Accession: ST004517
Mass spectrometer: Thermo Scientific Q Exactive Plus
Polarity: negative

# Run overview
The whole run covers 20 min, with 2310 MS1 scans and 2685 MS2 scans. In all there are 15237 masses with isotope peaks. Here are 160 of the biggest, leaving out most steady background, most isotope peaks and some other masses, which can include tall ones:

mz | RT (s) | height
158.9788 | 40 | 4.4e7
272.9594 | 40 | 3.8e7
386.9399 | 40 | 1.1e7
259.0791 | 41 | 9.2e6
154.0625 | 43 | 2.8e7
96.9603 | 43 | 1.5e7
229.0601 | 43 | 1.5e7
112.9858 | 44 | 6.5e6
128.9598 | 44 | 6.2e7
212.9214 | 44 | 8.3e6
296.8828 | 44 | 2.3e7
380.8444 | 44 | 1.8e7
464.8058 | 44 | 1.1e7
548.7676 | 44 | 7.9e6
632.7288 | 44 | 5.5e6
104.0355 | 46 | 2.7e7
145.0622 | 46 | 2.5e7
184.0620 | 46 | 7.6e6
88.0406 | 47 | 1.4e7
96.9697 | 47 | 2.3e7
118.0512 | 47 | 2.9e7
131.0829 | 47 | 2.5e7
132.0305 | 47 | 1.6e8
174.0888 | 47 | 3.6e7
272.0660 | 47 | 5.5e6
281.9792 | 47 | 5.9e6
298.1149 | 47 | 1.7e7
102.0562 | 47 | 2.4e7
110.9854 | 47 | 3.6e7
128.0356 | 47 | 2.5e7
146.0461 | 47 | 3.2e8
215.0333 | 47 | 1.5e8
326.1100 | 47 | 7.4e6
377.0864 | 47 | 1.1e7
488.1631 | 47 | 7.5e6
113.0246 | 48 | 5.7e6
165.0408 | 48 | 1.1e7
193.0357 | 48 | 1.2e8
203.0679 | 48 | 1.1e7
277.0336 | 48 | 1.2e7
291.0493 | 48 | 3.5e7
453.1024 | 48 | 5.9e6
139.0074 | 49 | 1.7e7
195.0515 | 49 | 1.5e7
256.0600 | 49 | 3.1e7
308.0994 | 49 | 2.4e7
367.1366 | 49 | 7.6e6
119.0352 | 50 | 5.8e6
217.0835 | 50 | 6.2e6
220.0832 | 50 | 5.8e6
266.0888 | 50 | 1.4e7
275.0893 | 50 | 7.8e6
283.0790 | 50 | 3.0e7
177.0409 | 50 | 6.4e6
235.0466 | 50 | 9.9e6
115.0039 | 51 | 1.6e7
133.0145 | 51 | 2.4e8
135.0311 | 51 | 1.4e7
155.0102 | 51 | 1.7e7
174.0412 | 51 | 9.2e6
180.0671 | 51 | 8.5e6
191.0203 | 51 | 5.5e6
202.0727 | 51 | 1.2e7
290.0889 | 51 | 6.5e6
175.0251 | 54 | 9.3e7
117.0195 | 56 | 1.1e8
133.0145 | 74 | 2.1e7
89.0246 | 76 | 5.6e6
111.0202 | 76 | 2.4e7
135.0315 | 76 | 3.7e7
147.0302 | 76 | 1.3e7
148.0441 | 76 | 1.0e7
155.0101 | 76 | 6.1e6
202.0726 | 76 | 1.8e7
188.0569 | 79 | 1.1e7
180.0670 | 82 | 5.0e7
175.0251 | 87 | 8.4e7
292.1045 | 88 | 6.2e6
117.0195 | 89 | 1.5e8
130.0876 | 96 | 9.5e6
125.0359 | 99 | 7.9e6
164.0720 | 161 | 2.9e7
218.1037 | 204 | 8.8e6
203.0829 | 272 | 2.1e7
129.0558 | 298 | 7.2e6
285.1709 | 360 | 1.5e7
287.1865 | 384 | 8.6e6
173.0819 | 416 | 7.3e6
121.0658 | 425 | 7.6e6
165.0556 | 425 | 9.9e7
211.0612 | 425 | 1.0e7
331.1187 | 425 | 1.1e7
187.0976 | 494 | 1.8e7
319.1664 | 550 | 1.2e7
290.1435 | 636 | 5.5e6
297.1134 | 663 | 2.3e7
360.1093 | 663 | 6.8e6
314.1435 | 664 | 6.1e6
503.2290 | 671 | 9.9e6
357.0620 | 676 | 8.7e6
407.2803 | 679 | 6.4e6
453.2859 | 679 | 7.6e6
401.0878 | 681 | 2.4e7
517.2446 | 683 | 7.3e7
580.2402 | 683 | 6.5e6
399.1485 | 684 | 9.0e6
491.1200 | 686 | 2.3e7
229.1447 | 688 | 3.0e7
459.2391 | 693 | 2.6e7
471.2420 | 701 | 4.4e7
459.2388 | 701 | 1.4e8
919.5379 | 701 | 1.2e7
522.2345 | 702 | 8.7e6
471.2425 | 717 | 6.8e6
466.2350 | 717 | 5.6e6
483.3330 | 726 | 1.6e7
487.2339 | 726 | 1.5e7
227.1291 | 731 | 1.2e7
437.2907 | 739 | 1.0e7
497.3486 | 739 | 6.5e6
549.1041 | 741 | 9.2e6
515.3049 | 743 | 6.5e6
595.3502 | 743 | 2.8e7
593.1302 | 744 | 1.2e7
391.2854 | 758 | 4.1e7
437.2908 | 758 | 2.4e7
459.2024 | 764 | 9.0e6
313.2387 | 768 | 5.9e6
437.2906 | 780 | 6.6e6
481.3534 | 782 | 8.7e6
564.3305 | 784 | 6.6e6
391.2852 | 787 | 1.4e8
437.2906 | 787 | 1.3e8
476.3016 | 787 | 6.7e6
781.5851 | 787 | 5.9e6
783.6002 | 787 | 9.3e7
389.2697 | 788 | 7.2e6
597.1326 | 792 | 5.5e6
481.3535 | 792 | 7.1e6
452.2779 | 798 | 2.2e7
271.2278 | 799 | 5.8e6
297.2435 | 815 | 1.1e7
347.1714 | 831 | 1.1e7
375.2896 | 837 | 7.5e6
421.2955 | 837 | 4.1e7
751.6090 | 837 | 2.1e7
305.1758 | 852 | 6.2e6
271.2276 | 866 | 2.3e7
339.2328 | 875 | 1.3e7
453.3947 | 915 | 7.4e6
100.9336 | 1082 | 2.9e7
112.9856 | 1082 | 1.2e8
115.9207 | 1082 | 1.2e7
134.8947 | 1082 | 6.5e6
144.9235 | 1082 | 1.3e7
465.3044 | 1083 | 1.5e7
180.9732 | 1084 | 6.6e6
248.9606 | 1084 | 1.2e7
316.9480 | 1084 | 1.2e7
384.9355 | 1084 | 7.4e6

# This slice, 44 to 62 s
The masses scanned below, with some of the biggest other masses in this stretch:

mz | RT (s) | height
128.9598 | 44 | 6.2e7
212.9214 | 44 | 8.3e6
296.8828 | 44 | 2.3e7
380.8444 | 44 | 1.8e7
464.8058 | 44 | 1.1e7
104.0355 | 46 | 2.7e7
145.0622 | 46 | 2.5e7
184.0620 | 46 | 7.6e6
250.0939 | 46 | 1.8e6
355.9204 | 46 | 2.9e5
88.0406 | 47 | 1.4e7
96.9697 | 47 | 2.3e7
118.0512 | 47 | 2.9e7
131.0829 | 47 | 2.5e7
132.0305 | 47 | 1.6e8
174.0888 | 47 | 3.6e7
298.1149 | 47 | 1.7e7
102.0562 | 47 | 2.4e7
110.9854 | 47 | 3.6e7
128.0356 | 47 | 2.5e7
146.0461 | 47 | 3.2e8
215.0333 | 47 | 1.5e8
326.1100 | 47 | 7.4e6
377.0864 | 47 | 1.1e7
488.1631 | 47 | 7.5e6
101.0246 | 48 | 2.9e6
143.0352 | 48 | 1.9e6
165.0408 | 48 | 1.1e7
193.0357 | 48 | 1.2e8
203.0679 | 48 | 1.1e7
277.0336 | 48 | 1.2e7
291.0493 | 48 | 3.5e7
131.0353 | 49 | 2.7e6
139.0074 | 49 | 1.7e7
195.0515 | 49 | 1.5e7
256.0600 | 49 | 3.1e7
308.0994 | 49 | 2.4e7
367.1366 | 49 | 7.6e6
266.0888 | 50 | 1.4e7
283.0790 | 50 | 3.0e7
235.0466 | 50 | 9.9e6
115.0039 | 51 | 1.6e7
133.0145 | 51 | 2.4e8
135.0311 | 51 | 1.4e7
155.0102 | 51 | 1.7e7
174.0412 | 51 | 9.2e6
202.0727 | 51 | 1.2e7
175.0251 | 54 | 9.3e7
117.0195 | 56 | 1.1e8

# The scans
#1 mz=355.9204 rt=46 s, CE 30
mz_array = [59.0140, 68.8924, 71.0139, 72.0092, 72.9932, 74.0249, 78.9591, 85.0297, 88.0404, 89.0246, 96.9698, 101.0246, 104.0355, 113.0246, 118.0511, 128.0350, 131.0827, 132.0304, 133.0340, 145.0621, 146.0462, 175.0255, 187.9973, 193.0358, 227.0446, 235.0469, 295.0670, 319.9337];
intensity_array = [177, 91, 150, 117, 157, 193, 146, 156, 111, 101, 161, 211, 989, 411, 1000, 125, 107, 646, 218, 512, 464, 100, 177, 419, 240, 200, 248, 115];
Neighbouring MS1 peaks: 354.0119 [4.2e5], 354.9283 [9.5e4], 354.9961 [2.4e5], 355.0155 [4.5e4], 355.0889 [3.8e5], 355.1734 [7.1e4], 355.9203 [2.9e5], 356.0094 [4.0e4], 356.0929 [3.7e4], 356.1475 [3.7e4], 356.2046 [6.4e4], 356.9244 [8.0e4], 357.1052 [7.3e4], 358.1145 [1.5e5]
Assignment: Unassigned.

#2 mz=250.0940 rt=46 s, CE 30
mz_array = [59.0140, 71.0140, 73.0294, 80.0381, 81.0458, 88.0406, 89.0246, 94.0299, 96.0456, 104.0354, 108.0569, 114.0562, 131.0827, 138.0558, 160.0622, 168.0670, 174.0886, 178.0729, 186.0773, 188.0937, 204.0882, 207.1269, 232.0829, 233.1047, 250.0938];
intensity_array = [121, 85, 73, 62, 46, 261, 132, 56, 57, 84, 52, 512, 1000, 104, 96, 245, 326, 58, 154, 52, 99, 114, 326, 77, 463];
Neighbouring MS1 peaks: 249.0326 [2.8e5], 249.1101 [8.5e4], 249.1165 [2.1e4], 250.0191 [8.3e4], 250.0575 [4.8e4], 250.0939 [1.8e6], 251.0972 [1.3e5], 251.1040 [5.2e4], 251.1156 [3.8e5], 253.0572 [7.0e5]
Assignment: Ion formula probably C9H16NO7-. Estimated probability 0.63.
Assigned peaks:
- 59.0140 = C2H3O2-
- 71.0140 = C3H3O2-
- 73.0294 = C3H5O2-
- 88.0406 = C3H6NO2-
- 89.0246 = C3H5O3-
- 94.0299 = C5H4NO-
- 96.0456 = C5H6NO-
- 104.0354 = C3H6NO3-
- 114.0562 = C5H8NO2-
- 138.0558 = C7H8NO2-
- 160.0622 = C6H10NO4- (C3H6O3 lost)
- 168.0670 = C8H10NO3-
- 178.0729 = C6H12NO5- (C3H4O2 lost)
- 186.0773 = C8H12NO4- (CH2O2 + H2O lost)
- 188.0937 = C8H14NO4- (CH2O3 lost)
- 204.0882 = C8H14NO5- (CH2O2 lost)
- 232.0829 = C9H14NO6- (H2O lost)
- 250.0938 = C9H16NO7- (precursor)

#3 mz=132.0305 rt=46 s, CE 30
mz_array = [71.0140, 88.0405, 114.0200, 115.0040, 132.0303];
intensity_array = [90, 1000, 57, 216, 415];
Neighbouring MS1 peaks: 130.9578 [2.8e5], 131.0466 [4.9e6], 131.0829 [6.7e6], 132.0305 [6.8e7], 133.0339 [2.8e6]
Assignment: Composition C4H6NO4-; not identified further. Estimated probability 1.00. Class: Carboxylic acids and derivatives.
Assigned peaks:
- 71.0140 = C3H3O2- (CH3NO2 lost)
- 88.0405 = C3H6NO2- (CO2 lost)
- 114.0200 = C4H4NO3- (H2O lost)
- 115.0040 = C4H3O4- (NH3 lost)
- 132.0303 = C4H6NO4- (precursor)

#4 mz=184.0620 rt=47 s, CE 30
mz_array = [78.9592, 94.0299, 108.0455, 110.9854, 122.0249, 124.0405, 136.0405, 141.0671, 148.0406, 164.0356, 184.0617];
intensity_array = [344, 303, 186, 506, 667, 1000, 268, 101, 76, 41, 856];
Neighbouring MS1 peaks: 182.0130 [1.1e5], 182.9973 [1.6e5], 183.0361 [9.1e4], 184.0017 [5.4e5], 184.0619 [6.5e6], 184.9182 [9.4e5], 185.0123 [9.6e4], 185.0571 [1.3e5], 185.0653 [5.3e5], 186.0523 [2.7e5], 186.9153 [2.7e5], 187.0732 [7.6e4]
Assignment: Composition C8H10NO4-; not identified further. Estimated probability 1.00.
Assigned peaks:
- 94.0299 = C5H4NO- (C3H6O3 lost)
- 108.0455 = C6H6NO- (C2H4O3 lost)
- 122.0249 = C6H4NO2- (C2H6O2 lost)
- 124.0405 = C6H6NO2- (C2H4O2 lost)
- 136.0405 = C7H6NO2- (CH4O2 lost)
- 148.0406 = C8H6NO2- (2 H2O lost)
- 184.0617 = C8H10NO4- (precursor)

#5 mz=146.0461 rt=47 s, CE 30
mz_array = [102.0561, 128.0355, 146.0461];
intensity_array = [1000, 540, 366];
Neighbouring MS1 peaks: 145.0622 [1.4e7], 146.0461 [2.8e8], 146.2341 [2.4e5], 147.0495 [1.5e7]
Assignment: Composition C5H8NO4-; not identified further. Estimated probability 1.00. Class: Carboxylic acids and derivatives.
Assigned peaks:
- 102.0561 = C4H8NO2- (CO2 lost)
- 128.0355 = C5H6NO3- (H2O lost)
- 146.0461 = C5H8NO4- (precursor)

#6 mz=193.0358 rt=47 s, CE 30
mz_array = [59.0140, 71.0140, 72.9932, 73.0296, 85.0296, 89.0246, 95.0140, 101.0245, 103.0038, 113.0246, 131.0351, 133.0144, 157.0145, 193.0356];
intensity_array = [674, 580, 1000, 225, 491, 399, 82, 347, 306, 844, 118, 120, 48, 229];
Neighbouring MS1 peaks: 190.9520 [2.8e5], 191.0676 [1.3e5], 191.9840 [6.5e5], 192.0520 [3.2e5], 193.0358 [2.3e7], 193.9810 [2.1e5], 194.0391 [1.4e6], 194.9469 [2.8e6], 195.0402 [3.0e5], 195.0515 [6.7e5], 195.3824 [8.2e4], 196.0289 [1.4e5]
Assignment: Composition C6H9O7-; not identified further. Estimated probability 1.00. Class: Organooxygen compounds.
Assigned peaks:
- 59.0140 = C2H3O2-
- 71.0140 = C3H3O2-
- 72.9932 = C2HO3-
- 73.0296 = C3H5O2-
- 85.0296 = C4H5O2-
- 89.0246 = C3H5O3-
- 95.0140 = C5H3O2-
- 101.0245 = C4H5O3- (C2H4O4 lost)
- 103.0038 = C3H3O4- (C3H6O3 lost)
- 113.0246 = C5H5O3- (CH4O4 lost)
- 131.0351 = C5H7O4- (CH2O3 lost)
- 133.0144 = C4H5O5- (C2H4O2 lost)
- 157.0145 = C6H5O5- (2 H2O lost)
- 193.0356 = C6H9O7- (precursor)

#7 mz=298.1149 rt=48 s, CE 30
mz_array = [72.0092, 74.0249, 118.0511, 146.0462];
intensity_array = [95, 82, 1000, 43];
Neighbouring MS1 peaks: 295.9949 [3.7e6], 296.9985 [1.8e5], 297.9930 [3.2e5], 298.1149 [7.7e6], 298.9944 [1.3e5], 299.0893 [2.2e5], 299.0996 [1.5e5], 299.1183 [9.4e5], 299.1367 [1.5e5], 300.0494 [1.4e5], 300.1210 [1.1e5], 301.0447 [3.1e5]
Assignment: Composition C10H20NO9-; not identified further. Estimated probability 0.99.
Assigned peaks:
- 72.0092 = C2H2NO2-
- 74.0249 = C2H4NO2-
- 118.0511 = C4H8NO3-
- 146.0462 = C5H8NO4-

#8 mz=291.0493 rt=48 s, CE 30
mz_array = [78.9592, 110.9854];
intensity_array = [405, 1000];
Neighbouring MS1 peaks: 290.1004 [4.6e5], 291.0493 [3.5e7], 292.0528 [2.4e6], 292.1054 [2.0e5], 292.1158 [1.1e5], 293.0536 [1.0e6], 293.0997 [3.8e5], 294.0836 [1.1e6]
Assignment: Composition C7H16O10P-; not identified further. Estimated probability 0.99. Class: Organic phosphoric acids and derivatives.
Assigned peaks:
- 78.9592 = O3P-
- 110.9854 = CH4O4P-

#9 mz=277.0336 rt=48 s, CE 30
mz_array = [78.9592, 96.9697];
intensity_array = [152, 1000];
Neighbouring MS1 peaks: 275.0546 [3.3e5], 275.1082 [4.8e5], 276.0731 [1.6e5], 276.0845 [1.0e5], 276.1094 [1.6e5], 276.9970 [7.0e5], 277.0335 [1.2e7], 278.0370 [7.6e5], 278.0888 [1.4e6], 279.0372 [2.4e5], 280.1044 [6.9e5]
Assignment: Composition C6H14O10P-; not identified further. Estimated probability 0.95.
Assigned peaks:
- 78.9592 = O3P-
- 96.9697 = H2O4P-

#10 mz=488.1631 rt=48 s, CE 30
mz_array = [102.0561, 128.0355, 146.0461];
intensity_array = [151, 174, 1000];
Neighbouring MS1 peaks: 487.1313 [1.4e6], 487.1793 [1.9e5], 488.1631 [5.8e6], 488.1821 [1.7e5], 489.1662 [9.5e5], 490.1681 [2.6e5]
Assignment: Composition C17H30NO15-; not identified further. Another ion of the same compound would help confirm this. Estimated probability 0.91.
Assigned peaks:
- 102.0561 = C4H8NO2-
- 128.0355 = C5H6NO3-
- 146.0461 = C5H8NO4-

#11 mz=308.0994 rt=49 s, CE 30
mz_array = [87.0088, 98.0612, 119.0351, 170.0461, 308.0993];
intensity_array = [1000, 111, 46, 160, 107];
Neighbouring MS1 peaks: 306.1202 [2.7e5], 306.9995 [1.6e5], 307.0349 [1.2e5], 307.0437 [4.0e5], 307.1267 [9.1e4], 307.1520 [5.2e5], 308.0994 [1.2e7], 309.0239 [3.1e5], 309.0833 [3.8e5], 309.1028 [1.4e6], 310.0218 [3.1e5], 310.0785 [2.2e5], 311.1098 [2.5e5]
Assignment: N-acetylneuraminate, C11H19NO9, [M-H]-, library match (level 2). SMILES O=C(O)C1(O)CC(O)C(NC(C)=O)C(C(O)C(O)CO)O1 The spectrum does not separate it from Aceneuramic acid (CC(=O)NC(C(O)CC(=O)C(=O)O)C(O)C(O)C(O)CO).
Assigned peaks:
- 87.0088 = C3H3O3-
- 98.0612 = C5H8NO-
- 119.0351 = C4H7O4-
- 170.0461 = C7H8NO4-
- 308.0993 = C11H18NO9- (precursor)

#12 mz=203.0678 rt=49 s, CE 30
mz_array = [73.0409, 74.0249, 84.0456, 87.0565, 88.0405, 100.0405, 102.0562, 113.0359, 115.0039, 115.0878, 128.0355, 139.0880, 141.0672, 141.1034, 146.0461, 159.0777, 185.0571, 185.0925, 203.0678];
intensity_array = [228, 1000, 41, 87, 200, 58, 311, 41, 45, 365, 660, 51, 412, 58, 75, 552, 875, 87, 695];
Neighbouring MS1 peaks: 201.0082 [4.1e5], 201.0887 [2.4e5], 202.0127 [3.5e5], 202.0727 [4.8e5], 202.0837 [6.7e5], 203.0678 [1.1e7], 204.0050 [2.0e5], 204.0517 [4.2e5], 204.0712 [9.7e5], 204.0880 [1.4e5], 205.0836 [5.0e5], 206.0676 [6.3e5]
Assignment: [M-H]- of C7H12N2O5; probably glycyl-glutamate, NCC(=O)NC(CCC(=O)O)C(=O)O or a near isomer. Estimated probability 0.76. Class: Carboxylic acids and derivatives.
Assigned peaks:
- 73.0409 = C2H5N2O-
- 74.0249 = C2H4NO2-
- 84.0456 = C4H6NO-
- 87.0565 = C3H7N2O-
- 88.0405 = C3H6NO2-
- 100.0405 = C4H6NO2-
- 102.0562 = C4H8NO2-
- 113.0359 = C4H5N2O2- (C3H6O3 lost)
- 115.0039 = C4H3O4- (C3H8N2O lost)
- 115.0878 = C5H11N2O- (C2O4 lost)
- 128.0355 = C5H6NO3- (C2H5NO2 lost)
- 141.0672 = C6H9N2O2- (CH2O3 lost)
- 146.0461 = C5H8NO4- (C2H3NO lost)
- 159.0777 = C6H11N2O3- (CO2 lost)
- 185.0571 = C7H9N2O4- (H2O lost)
- 203.0678 = C7H11N2O5- (precursor)

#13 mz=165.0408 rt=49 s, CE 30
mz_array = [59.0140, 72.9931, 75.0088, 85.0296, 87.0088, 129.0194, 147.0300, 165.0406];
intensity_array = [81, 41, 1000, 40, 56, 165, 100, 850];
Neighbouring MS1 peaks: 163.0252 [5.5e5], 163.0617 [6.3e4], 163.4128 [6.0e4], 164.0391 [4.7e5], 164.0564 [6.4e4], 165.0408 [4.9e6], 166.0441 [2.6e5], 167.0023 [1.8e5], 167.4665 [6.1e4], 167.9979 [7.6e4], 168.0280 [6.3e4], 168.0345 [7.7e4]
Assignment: Composition C5H9O6-; not identified further. Estimated probability 1.00. Class: Organooxygen compounds.
Assigned peaks:
- 59.0140 = C2H3O2-
- 72.9931 = C2HO3- (C3H8O3 lost)
- 75.0088 = C2H3O3- (C3H6O3 lost)
- 85.0296 = C4H5O2- (CH4O4 lost)
- 87.0088 = C3H3O3- (C2H6O3 lost)
- 129.0194 = C5H5O4- (2 H2O lost)
- 147.0300 = C5H7O5- (H2O lost)
- 165.0406 = C5H9O6- (precursor)

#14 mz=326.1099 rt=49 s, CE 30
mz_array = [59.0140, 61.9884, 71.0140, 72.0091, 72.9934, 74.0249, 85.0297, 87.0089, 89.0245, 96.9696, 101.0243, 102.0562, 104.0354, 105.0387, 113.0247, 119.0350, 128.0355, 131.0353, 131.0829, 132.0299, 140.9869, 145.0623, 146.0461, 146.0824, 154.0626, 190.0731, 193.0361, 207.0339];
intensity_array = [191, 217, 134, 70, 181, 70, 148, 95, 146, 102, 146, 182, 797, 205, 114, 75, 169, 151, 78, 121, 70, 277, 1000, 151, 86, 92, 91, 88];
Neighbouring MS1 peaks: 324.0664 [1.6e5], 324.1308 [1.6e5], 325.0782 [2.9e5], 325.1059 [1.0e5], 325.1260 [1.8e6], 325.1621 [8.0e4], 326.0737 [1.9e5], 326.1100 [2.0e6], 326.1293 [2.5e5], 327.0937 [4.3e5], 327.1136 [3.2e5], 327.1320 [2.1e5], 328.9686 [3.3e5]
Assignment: Composition C11H20NO10-; not identified further. Another ion of the same compound would help confirm this. Estimated probability 0.94.
Assigned peaks:
- 59.0140 = C2H3O2-
- 71.0140 = C3H3O2-
- 72.0091 = C2H2NO2-
- 72.9934 = C2HO3-
- 74.0249 = C2H4NO2-
- 85.0297 = C4H5O2-
- 87.0089 = C3H3O3-
- 89.0245 = C3H5O3-
- 101.0243 = C4H5O3-
- 102.0562 = C4H8NO2-
- 104.0354 = C3H6NO3-
- 113.0247 = C5H5O3-
- 119.0350 = C4H7O4-
- 128.0355 = C5H6NO3-
- 131.0353 = C5H7O4-
- 132.0299 = C4H6NO4-
- 146.0461 = C5H8NO4-
- 146.0824 = C6H12NO3-
- 193.0361 = C6H9O7-

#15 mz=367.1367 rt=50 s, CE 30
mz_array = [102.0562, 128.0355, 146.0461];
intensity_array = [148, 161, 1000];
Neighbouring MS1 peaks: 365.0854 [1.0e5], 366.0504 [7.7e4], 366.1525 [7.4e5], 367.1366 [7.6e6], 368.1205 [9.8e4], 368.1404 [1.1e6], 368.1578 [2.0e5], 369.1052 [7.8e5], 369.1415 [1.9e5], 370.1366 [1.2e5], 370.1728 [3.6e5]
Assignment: Ion formula probably C13H23N2O10-. Another ion of the same compound would help confirm this. Estimated probability 0.68.
Assigned peaks:
- 102.0562 = C4H8NO2-
- 128.0355 = C5H6NO3-
- 146.0461 = C5H8NO4-

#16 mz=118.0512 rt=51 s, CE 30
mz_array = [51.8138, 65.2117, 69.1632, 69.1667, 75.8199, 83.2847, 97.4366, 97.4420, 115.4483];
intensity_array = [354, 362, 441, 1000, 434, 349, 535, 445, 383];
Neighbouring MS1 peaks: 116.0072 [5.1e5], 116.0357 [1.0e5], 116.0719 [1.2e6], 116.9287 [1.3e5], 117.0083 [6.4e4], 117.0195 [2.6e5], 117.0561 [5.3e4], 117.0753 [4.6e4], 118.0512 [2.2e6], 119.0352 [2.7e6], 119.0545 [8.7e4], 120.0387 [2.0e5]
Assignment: Elutes with scan 7, which has this ion among its fragments, so it may be a piece formed before the scan. From this scan alone: Composition C4H8NO3-; not identified further. This scan alone may not settle the call. Much of the strong signal is not assigned to this ion.

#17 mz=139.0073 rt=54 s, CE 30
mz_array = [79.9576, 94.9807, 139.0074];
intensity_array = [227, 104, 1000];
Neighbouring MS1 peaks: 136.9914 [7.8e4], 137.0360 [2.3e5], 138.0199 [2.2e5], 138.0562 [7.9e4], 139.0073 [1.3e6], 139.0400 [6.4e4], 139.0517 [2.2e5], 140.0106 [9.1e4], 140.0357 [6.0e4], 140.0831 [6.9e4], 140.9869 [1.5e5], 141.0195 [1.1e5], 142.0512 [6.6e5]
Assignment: Likely formula C3H8O4S ([M-H]-, ion C3H7O4S-). Estimated probability 0.94.
Chance of each structure for C3H8O4S [M-H]-:
- 2-hydroxypropane-1-sulfonic acid, CC(O)CS(=O)(=O)O (8%)
- 3-hydroxypropane-1-sulfonic acid, O=S(=O)(O)CCCO (6%)
- something else (86%)
Assigned peaks:
- 94.9807 = CH3O3S- (C2H4O lost)
- 139.0074 = C3H7O4S- (precursor)

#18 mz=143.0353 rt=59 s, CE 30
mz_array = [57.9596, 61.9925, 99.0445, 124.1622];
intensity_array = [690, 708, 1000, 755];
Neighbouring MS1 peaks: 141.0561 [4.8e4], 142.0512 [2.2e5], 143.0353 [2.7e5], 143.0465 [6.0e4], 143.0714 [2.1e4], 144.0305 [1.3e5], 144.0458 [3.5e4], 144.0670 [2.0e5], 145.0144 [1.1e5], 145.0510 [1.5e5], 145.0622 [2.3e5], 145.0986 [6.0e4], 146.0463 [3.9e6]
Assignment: Likely formula C6H8O4 ([M-H]-, ion C6H7O4-). Much of the strong signal is not assigned to this ion.

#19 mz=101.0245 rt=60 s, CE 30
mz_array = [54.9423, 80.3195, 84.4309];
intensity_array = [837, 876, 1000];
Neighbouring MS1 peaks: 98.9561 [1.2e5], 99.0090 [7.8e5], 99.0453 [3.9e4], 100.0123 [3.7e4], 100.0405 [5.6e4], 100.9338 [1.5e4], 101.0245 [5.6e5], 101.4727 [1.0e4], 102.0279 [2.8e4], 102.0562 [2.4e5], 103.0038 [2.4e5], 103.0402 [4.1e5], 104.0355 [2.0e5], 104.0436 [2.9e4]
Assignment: This mass peaks at the same time as that of scan 6, which has this ion among its fragments, so it may be a piece broken off in the ion source. From this scan alone: Composition C4H5O3-; not identified further. This scan alone may not settle the call. Much of the strong signal is not assigned to this ion.

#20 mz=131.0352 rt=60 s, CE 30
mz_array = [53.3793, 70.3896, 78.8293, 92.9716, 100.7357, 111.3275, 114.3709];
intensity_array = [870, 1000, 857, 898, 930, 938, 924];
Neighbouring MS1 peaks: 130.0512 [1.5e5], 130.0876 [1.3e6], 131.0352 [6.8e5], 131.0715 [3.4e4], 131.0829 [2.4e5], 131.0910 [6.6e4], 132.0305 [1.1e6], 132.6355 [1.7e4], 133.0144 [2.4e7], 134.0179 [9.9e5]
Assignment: This mass peaks at the same time as that of scan 6, whose fragments include this mass, so it may be a piece broken off in the ion source. From this scan alone: Composition C5H7O4-; not identified further. This scan alone may not settle the call. Much of the strong signal is not assigned to this ion.

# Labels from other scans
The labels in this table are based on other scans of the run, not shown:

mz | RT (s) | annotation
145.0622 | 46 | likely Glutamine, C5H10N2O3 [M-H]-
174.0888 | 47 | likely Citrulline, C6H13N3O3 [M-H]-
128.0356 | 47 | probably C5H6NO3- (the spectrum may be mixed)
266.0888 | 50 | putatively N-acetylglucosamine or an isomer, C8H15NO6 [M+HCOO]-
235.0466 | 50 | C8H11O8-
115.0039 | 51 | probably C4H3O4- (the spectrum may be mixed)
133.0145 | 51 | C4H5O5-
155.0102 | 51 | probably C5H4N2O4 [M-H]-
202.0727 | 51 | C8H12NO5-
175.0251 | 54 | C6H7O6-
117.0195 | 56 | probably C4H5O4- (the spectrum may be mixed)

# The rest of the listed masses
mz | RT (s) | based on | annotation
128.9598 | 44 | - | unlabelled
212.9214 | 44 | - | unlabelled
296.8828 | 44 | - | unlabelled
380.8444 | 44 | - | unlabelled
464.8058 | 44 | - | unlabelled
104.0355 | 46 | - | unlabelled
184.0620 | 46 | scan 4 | C8H10NO4-
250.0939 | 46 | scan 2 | tentatively C9H16NO7-
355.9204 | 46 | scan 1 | unlabelled
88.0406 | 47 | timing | probably an in-source fragment of the molecule that gives 203.0679 (likely glycyl-glutamate or an isomer)
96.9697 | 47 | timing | probably an in-source fragment of the molecule that gives 277.0336 (C6H14O10P-)
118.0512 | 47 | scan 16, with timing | C4H8NO3-, probably an in-source fragment of the molecule that gives 298.1149 (C10H20NO9-)
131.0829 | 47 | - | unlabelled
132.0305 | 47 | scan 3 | C4H6NO4-
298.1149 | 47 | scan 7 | C10H20NO9-
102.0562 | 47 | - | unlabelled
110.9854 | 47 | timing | probably an in-source fragment of the molecule that gives 291.0493 (C7H16O10P-)
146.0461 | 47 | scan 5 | C5H8NO4-
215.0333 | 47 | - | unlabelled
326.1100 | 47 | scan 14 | probably C11H20NO10-
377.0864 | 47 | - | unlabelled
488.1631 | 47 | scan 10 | probably C17H30NO15-
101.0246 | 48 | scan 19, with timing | C4H5O3-, probably an in-source fragment of the molecule that gives 326.1100 (C11H20NO10-)
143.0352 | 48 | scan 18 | probably C6H8O4 [M-H]- (the spectrum may be mixed)
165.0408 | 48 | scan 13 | C5H9O6-
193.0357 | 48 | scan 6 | C6H9O7-
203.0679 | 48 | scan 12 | likely glycyl-glutamate or an isomer, C7H12N2O5 [M-H]-
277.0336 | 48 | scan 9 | C6H14O10P-
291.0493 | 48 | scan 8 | C7H16O10P-
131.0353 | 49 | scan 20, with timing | C5H7O4-, probably an in-source fragment of the molecule that gives 326.1100 (C11H20NO10-)
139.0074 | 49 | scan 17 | probably C3H8O4S [M-H]-
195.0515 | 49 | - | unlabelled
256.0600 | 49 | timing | probably [M+Cl]- of the molecule that gives 266.0888 (putatively N-acetylglucosamine or an isomer)
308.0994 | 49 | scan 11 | putatively N-acetylneuraminate or an isomer, C11H19NO9 [M-H]-
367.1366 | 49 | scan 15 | tentatively C13H23N2O10-
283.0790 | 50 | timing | probably [M+NO3]- of the molecule that gives 266.0888 (putatively N-acetylglucosamine or an isomer)
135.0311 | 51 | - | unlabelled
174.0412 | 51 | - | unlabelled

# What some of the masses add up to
- At 48 s, 2 masses probably come from one molecule, likely glycyl-glutamate or an isomer (C7H12N2O5): 203.0679 [M-H]- and 88.0406 fragment.
- At 50 s, 3 masses probably come from one molecule, putatively N-acetylglucosamine or an isomer (C8H15NO6): 266.0888 [M+HCOO]-, 256.0600 [M+Cl]- and 283.0790 [M+NO3]-.